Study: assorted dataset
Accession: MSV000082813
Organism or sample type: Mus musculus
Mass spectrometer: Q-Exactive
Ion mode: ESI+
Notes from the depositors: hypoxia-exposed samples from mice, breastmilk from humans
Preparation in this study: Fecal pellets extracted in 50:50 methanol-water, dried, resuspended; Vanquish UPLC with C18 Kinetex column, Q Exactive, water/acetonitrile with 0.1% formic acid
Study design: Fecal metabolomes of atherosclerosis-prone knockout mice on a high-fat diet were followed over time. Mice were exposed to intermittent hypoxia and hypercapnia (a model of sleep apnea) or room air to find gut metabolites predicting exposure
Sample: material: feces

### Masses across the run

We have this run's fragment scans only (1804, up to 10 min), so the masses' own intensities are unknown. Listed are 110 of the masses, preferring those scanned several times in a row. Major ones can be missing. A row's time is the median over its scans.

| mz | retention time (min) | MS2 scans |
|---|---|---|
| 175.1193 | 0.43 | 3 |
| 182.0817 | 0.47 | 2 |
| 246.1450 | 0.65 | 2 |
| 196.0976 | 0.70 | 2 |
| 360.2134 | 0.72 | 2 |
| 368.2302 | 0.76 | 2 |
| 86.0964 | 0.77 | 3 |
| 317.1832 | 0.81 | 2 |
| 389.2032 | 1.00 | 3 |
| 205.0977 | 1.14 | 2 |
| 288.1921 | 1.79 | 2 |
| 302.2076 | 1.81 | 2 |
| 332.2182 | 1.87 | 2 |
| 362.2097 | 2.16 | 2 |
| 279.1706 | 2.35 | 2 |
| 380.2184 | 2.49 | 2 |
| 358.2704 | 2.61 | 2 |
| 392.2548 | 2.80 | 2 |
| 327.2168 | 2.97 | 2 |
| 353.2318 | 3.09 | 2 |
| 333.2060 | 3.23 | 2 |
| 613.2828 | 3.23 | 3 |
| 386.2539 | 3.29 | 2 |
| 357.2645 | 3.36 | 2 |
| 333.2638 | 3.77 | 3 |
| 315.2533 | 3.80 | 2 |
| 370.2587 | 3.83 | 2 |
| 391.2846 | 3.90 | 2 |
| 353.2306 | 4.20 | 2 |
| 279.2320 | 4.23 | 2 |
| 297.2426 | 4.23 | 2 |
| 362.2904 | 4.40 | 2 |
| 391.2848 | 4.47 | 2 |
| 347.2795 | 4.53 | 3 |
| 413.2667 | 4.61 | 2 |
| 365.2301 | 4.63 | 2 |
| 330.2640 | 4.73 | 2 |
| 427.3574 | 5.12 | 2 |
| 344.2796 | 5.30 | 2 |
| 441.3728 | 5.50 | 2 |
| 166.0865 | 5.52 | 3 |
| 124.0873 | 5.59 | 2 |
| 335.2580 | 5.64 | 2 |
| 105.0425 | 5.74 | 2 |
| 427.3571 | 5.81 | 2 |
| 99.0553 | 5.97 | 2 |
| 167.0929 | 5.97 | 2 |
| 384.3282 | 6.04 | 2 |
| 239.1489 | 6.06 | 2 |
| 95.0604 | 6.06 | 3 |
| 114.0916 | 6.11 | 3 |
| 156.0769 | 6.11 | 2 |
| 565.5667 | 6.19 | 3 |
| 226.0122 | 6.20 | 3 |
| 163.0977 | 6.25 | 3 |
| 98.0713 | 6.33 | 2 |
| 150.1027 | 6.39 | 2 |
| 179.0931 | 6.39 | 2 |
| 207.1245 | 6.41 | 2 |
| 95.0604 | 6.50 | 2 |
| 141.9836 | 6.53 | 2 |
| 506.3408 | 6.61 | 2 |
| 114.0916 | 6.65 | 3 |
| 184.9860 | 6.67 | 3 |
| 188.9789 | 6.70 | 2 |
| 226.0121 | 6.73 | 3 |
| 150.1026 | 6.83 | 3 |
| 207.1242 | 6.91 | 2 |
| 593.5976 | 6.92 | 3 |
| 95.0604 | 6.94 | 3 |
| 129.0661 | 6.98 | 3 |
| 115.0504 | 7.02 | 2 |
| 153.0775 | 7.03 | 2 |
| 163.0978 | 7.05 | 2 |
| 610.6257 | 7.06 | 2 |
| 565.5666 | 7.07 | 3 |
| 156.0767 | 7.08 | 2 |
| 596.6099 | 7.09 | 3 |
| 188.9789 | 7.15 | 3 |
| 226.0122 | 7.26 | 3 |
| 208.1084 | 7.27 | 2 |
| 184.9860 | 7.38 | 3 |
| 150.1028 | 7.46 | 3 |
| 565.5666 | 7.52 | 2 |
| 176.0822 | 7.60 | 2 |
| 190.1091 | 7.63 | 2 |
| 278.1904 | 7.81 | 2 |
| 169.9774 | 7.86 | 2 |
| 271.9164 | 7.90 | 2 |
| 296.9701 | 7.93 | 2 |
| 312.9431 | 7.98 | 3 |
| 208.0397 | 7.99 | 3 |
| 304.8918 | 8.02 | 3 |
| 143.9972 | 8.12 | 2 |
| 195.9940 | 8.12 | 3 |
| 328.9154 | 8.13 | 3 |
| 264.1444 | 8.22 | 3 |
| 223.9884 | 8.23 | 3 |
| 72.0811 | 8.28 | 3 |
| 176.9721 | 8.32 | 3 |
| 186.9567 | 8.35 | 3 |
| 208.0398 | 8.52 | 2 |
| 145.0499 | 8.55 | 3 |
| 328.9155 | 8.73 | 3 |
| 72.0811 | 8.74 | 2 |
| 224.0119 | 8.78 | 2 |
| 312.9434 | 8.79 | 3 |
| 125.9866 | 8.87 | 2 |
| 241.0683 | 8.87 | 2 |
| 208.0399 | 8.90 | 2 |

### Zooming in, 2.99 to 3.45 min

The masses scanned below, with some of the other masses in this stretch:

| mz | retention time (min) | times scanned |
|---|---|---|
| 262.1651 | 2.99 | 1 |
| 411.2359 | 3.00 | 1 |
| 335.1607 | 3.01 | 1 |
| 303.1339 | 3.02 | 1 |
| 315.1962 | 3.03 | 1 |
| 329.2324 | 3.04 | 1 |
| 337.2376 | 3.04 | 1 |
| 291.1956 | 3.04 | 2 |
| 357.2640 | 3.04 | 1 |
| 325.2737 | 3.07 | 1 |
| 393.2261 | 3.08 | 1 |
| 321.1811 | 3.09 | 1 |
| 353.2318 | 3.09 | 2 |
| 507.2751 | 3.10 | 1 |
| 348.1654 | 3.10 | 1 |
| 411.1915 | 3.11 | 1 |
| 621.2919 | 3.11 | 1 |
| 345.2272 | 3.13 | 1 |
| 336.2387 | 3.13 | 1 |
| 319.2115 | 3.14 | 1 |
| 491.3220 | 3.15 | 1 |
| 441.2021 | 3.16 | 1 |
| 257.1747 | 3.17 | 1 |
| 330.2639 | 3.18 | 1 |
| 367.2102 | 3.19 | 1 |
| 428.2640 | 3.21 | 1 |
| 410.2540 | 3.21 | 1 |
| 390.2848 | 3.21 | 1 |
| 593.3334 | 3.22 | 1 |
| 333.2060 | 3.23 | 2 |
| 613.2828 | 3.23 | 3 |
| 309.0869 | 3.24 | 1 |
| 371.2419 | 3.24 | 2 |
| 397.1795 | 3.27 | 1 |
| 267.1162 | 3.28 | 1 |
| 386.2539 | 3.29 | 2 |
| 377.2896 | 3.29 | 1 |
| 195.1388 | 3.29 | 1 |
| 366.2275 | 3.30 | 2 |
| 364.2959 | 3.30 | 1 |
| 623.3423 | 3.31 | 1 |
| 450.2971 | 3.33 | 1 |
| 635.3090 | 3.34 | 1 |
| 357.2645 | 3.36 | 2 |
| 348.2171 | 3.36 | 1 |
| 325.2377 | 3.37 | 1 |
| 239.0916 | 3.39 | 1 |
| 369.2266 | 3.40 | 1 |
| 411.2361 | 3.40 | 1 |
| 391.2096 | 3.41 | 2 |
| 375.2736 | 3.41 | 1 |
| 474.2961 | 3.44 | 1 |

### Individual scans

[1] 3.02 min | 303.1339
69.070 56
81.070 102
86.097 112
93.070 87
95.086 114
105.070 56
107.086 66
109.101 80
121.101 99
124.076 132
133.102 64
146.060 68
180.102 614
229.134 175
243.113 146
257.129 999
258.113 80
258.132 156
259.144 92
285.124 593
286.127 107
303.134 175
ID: Assigned ions: 257.129 C15H17N2O2+, 180.102 C10H14NO2+. The ion is C16H19N2O4+.

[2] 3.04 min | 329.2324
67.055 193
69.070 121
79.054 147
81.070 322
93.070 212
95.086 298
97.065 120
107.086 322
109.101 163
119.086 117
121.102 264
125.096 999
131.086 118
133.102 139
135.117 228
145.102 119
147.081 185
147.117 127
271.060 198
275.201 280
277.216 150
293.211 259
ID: Assigned product ions: 125.096 C8H13O+, 107.086 C8H11+. The ion is C18H33O5+.

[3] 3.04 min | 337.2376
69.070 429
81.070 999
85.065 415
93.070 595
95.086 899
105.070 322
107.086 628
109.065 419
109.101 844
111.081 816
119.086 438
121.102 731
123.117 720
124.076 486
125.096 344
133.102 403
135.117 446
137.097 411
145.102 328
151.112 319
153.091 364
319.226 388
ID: Assigned ions: 109.101 C8H13+, 95.086 C7H11+, 81.070 C6H9+. The ion is C20H33O4+.

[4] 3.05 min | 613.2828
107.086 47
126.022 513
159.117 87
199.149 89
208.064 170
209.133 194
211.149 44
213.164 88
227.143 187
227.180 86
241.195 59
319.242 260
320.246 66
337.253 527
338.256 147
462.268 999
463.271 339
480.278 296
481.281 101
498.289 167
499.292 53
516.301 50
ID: Assigned product ions: 227.143 C16H19O+, 213.164 C16H21+, 208.064 C7H14NO4S+, 199.149 C15H19+, 159.117 C12H15+, 126.022 C2H8NO3S+. The ion is C26H49N2O10S2+.

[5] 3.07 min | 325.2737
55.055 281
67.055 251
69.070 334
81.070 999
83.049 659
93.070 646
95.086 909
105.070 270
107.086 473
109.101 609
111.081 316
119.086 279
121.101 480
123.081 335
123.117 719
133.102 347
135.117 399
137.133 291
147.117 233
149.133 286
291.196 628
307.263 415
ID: Assigned ions: 123.117 C9H15+, 95.086 C7H11+, 83.049 C5H7O+, 81.070 C6H9+. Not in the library, but it fragments like FA 18:2;O offset by +28.0313 = +C2H4. So [M+H]+ of C20H36O3. Reads as C2H4 more (chain two carbons longer, or two methyls). The scaffold is a hypothesis.

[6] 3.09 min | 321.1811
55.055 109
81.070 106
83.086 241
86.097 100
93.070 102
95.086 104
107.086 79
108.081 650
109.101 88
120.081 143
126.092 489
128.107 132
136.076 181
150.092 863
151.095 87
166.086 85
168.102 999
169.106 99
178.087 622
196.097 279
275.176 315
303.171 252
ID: Fragments: 168.102 C9H14NO2+, 150.092 C9H12NO+, 108.081 C7H10N+. Ion C17H25N2O4+, likely [M+H]+ of C17H24N2O4; structure open.

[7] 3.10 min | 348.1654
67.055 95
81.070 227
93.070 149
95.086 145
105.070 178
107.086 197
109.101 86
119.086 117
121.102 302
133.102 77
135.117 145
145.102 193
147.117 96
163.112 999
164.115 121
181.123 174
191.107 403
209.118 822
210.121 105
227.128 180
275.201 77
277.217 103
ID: Fragment formulas: 209.118 C12H17O3+, 163.112 C11H15O+. Ion C15H26NO8+, likely [M+NH4]+ of C15H22O8; structure open.

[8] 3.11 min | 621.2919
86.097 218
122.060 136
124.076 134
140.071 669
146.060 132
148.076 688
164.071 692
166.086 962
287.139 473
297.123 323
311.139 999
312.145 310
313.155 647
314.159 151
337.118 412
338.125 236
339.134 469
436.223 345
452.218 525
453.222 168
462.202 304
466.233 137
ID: Assigned ions: 311.139 C18H19N2O3+, 166.086 C9H12NO2+, 164.071 C9H10NO2+, 148.076 C9H10NO+. Ion C33H41N4O8+, likely [M+H]+ of C33H40N4O8; structure open. Class: Tetrapyrroles and derivatives.

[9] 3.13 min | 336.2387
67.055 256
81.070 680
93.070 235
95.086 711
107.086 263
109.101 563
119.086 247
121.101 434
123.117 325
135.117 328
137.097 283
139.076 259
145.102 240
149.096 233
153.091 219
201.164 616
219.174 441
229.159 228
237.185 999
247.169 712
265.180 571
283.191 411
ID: Ion C16H34NO6+, likely [M+NH4]+ of C16H30O6; structure open. Class: Fatty Acyls.
Possible structures for C16H30O6 [M+NH4]+ (probability):
7,8-dihydroxyhexadecanedioic acid, O=C(O)CCCCCCCC(O)C(O)CCCCCC(=O)O: 0.14
something else: 0.86

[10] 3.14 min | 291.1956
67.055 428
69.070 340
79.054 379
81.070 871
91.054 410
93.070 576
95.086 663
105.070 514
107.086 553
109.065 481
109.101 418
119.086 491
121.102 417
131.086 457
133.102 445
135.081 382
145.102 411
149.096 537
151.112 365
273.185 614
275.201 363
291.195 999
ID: Assigned ions: 273.185 C18H25O2+, 95.086 C7H11+, 81.070 C6H9+. The ion is C18H27O3+.

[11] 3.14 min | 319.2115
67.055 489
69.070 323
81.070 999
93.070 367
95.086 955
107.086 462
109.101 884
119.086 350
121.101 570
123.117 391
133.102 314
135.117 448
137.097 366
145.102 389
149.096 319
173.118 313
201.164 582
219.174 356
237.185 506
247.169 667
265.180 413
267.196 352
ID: Comes out with scan 9, and together they fit one molecule, C16H30O6, as [M+NH4]+ there and [M+H]+ here. That would make the ion C16H31O6+.
Possible structures for C16H30O6 [M+H]+ (probability):
7,8-dihydroxyhexadecanedioic acid, O=C(O)CCCCCCCC(O)C(O)CCCCCC(=O)O: 0.23
something else: 0.77

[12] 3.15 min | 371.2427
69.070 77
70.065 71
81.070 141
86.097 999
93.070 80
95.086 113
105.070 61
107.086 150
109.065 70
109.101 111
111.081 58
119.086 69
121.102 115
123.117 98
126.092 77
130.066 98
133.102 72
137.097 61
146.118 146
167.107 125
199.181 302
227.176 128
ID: Small ions: 146.118 C7H16NO2+, 107.086 C8H11+, 95.086 C7H11+, 86.097 C5H12N+, 81.070 C6H9+. Often a marker: 86.097 (leucine or isoleucine immonium); isomers are possible.

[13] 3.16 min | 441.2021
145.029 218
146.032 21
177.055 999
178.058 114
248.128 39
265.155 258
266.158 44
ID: Fragments: 265.155 C14H21N2O3+, 248.128 C14H18NO3+, 177.055 C10H9O3+, 145.029 C9H5O2+. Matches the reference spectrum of Diferuloyl putrescine. Formula C24H28N2O6, ion [M+H]+, structure COc1cc(C=CC(=O)NCCCCNC(=O)C=Cc2ccc(O)c(OC)c2)ccc1O. Class: Benzenoids / Phenols.

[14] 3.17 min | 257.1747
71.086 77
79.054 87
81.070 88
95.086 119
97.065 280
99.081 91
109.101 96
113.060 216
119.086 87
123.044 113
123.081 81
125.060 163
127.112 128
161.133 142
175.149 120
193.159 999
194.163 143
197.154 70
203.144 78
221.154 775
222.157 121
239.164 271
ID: Fragment formulas: 239.164 C14H23O3+, 221.154 C14H21O2+, 193.159 C13H21O+, 125.060 C7H9O2+, 113.060 C6H9O2+, 97.065 C6H9O+. The ion is C14H25O4+.

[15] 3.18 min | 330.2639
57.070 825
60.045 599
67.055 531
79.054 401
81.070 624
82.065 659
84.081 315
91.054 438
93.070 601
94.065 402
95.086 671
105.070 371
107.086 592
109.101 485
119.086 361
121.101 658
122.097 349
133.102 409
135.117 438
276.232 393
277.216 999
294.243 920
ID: Assigned ions: 294.243 C18H32NO2+, 277.216 C18H29O2+, 95.086 C7H11+, 57.070 C4H9+. Ion C18H36NO4+, likely [M+H]+ of C18H35NO4; structure open.

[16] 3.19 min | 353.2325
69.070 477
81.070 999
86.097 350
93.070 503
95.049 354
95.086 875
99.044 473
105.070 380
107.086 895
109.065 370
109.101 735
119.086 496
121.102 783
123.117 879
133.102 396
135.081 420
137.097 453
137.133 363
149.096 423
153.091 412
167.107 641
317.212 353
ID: Precursor loses 2 H2O to 317.212. Small ions: 123.117 C9H15+, 109.101 C8H13+, 107.086 C8H11+, 95.086 C7H11+, 81.070 C6H9+.

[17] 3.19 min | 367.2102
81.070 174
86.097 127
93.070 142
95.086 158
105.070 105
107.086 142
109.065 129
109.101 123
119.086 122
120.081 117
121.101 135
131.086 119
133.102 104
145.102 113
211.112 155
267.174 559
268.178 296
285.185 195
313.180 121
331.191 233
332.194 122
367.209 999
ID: Precursor loses 2 H2O to 331.191, 3 H2O to 313.180. Small ions: 109.065 C7H9O+, 107.086 C8H11+, 95.086 C7H11+, 93.070 C7H9+, 81.070 C6H9+.

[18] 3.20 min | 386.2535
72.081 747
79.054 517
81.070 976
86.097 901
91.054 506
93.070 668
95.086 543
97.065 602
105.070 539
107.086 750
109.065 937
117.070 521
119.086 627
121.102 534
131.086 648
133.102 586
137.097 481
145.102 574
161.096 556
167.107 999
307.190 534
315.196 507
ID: Assigned ions: 167.107 C10H15O2+, 131.086 C10H11+, 109.065 C7H9O+, 107.086 C8H11+, 93.070 C7H9+, 81.070 C6H9+. The ion is C20H36NO6+.

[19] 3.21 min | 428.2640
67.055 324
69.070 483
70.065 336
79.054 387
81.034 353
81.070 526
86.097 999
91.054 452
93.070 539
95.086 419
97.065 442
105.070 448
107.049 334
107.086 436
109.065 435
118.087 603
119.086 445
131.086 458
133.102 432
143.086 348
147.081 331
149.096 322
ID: Assigned ions: 131.086 C10H11+, 93.070 C7H9+, 81.070 C6H9+, 69.070 C5H9+. The ion is C22H38NO7+.

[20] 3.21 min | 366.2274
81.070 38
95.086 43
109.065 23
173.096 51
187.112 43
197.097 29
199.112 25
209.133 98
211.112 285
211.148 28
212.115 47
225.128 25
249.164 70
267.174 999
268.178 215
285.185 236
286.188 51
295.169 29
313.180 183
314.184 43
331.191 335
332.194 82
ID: Fragments: 331.191 C20H27O4+, 267.174 C19H23O+. Ion C20H32NO5+, likely [M+NH4]+ of C20H28O5; structure open. Class: Prenol lipids.

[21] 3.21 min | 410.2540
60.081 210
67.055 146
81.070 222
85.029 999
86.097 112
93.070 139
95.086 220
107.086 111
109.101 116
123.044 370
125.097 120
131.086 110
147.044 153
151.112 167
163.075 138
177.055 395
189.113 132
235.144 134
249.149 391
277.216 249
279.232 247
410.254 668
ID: CAR 15:4;O2, C22H35NO6, [M+H]+; acylcarnitine by its class-specific fragments.

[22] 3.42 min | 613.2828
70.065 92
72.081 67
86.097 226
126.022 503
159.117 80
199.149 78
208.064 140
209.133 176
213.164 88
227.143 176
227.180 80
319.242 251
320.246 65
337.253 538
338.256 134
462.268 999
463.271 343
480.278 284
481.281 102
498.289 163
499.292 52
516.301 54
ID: Assigned ions: 126.022 C2H8NO3S+, 86.097 C5H12N+. The ion is C26H49N2O10S2+.

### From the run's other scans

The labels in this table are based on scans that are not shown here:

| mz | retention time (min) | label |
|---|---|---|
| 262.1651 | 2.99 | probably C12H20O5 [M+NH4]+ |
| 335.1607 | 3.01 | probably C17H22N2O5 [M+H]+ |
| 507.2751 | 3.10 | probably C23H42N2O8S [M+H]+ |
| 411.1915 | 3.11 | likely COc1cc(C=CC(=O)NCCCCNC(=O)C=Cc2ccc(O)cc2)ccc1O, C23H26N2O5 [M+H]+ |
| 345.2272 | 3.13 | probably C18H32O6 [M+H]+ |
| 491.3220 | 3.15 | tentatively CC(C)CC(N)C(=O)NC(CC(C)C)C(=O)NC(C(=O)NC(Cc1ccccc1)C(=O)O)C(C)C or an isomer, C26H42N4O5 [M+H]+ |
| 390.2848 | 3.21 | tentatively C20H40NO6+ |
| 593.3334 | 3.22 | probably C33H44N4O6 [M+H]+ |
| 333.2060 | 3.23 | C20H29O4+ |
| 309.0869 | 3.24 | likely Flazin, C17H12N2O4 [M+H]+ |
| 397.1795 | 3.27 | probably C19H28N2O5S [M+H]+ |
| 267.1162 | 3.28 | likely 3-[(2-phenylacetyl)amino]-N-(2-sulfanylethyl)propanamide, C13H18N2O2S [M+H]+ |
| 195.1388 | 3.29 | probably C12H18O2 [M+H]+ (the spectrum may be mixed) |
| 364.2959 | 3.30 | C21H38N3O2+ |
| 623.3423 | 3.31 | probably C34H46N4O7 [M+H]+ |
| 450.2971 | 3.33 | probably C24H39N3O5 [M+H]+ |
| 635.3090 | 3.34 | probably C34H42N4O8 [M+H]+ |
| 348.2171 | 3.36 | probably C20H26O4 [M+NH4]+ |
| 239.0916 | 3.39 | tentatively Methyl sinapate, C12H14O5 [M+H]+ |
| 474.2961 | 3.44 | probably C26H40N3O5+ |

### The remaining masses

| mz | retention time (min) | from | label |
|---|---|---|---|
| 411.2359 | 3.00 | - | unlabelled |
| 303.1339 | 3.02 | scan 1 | C16H19N2O4+ |
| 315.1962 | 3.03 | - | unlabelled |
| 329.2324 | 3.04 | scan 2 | C18H33O5+ |
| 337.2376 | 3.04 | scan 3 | C20H33O4+ |
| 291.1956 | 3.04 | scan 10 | C18H27O3+ |
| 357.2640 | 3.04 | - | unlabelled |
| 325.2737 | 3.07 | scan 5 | probably C20H36O3 [M+H]+ |
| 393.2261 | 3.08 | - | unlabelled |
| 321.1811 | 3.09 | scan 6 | probably C17H24N2O4 [M+H]+ |
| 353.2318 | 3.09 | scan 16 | unlabelled |
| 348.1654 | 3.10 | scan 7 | probably C15H22O8 [M+NH4]+ |
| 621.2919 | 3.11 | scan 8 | probably C33H40N4O8 [M+H]+ |
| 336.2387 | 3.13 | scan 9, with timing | probably [M+NH4]+ of the molecule that gives 319.2115 (C16H30O6) |
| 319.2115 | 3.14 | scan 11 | probably C16H30O6 [M+H]+ |
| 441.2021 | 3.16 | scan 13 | putatively Diferuloyl putrescine, C24H28N2O6 [M+H]+ |
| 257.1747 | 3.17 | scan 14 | C14H25O4+ |
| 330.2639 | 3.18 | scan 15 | probably C18H35NO4 [M+H]+ |
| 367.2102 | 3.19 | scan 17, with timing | probably [M+Na]+ of the molecule that gives 345.2272 (C18H32O6) |
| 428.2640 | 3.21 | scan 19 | C22H38NO7+ |
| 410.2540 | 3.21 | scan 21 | CAR 15:4;O2, C22H35NO6 [M+H]+ |
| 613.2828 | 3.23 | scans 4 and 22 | probably C26H49N2O10S2+ |
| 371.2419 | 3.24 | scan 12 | unlabelled |
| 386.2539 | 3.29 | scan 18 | C20H36NO6+ |
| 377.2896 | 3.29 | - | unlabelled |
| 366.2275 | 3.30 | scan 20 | probably C20H28O5 [M+NH4]+ |
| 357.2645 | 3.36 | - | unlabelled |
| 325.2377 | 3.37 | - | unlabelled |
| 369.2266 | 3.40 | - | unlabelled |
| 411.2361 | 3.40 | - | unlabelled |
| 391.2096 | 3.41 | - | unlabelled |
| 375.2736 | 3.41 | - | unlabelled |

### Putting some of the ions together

- At 3.13 min, 2 masses probably come from one molecule, C18H32O6: 345.2272 [M+H]+ and 367.2102 [M+Na]+.
- At 3.14 min, 2 masses probably come from one molecule, C16H30O6: 319.2115 [M+H]+ and 336.2387 [M+NH4]+.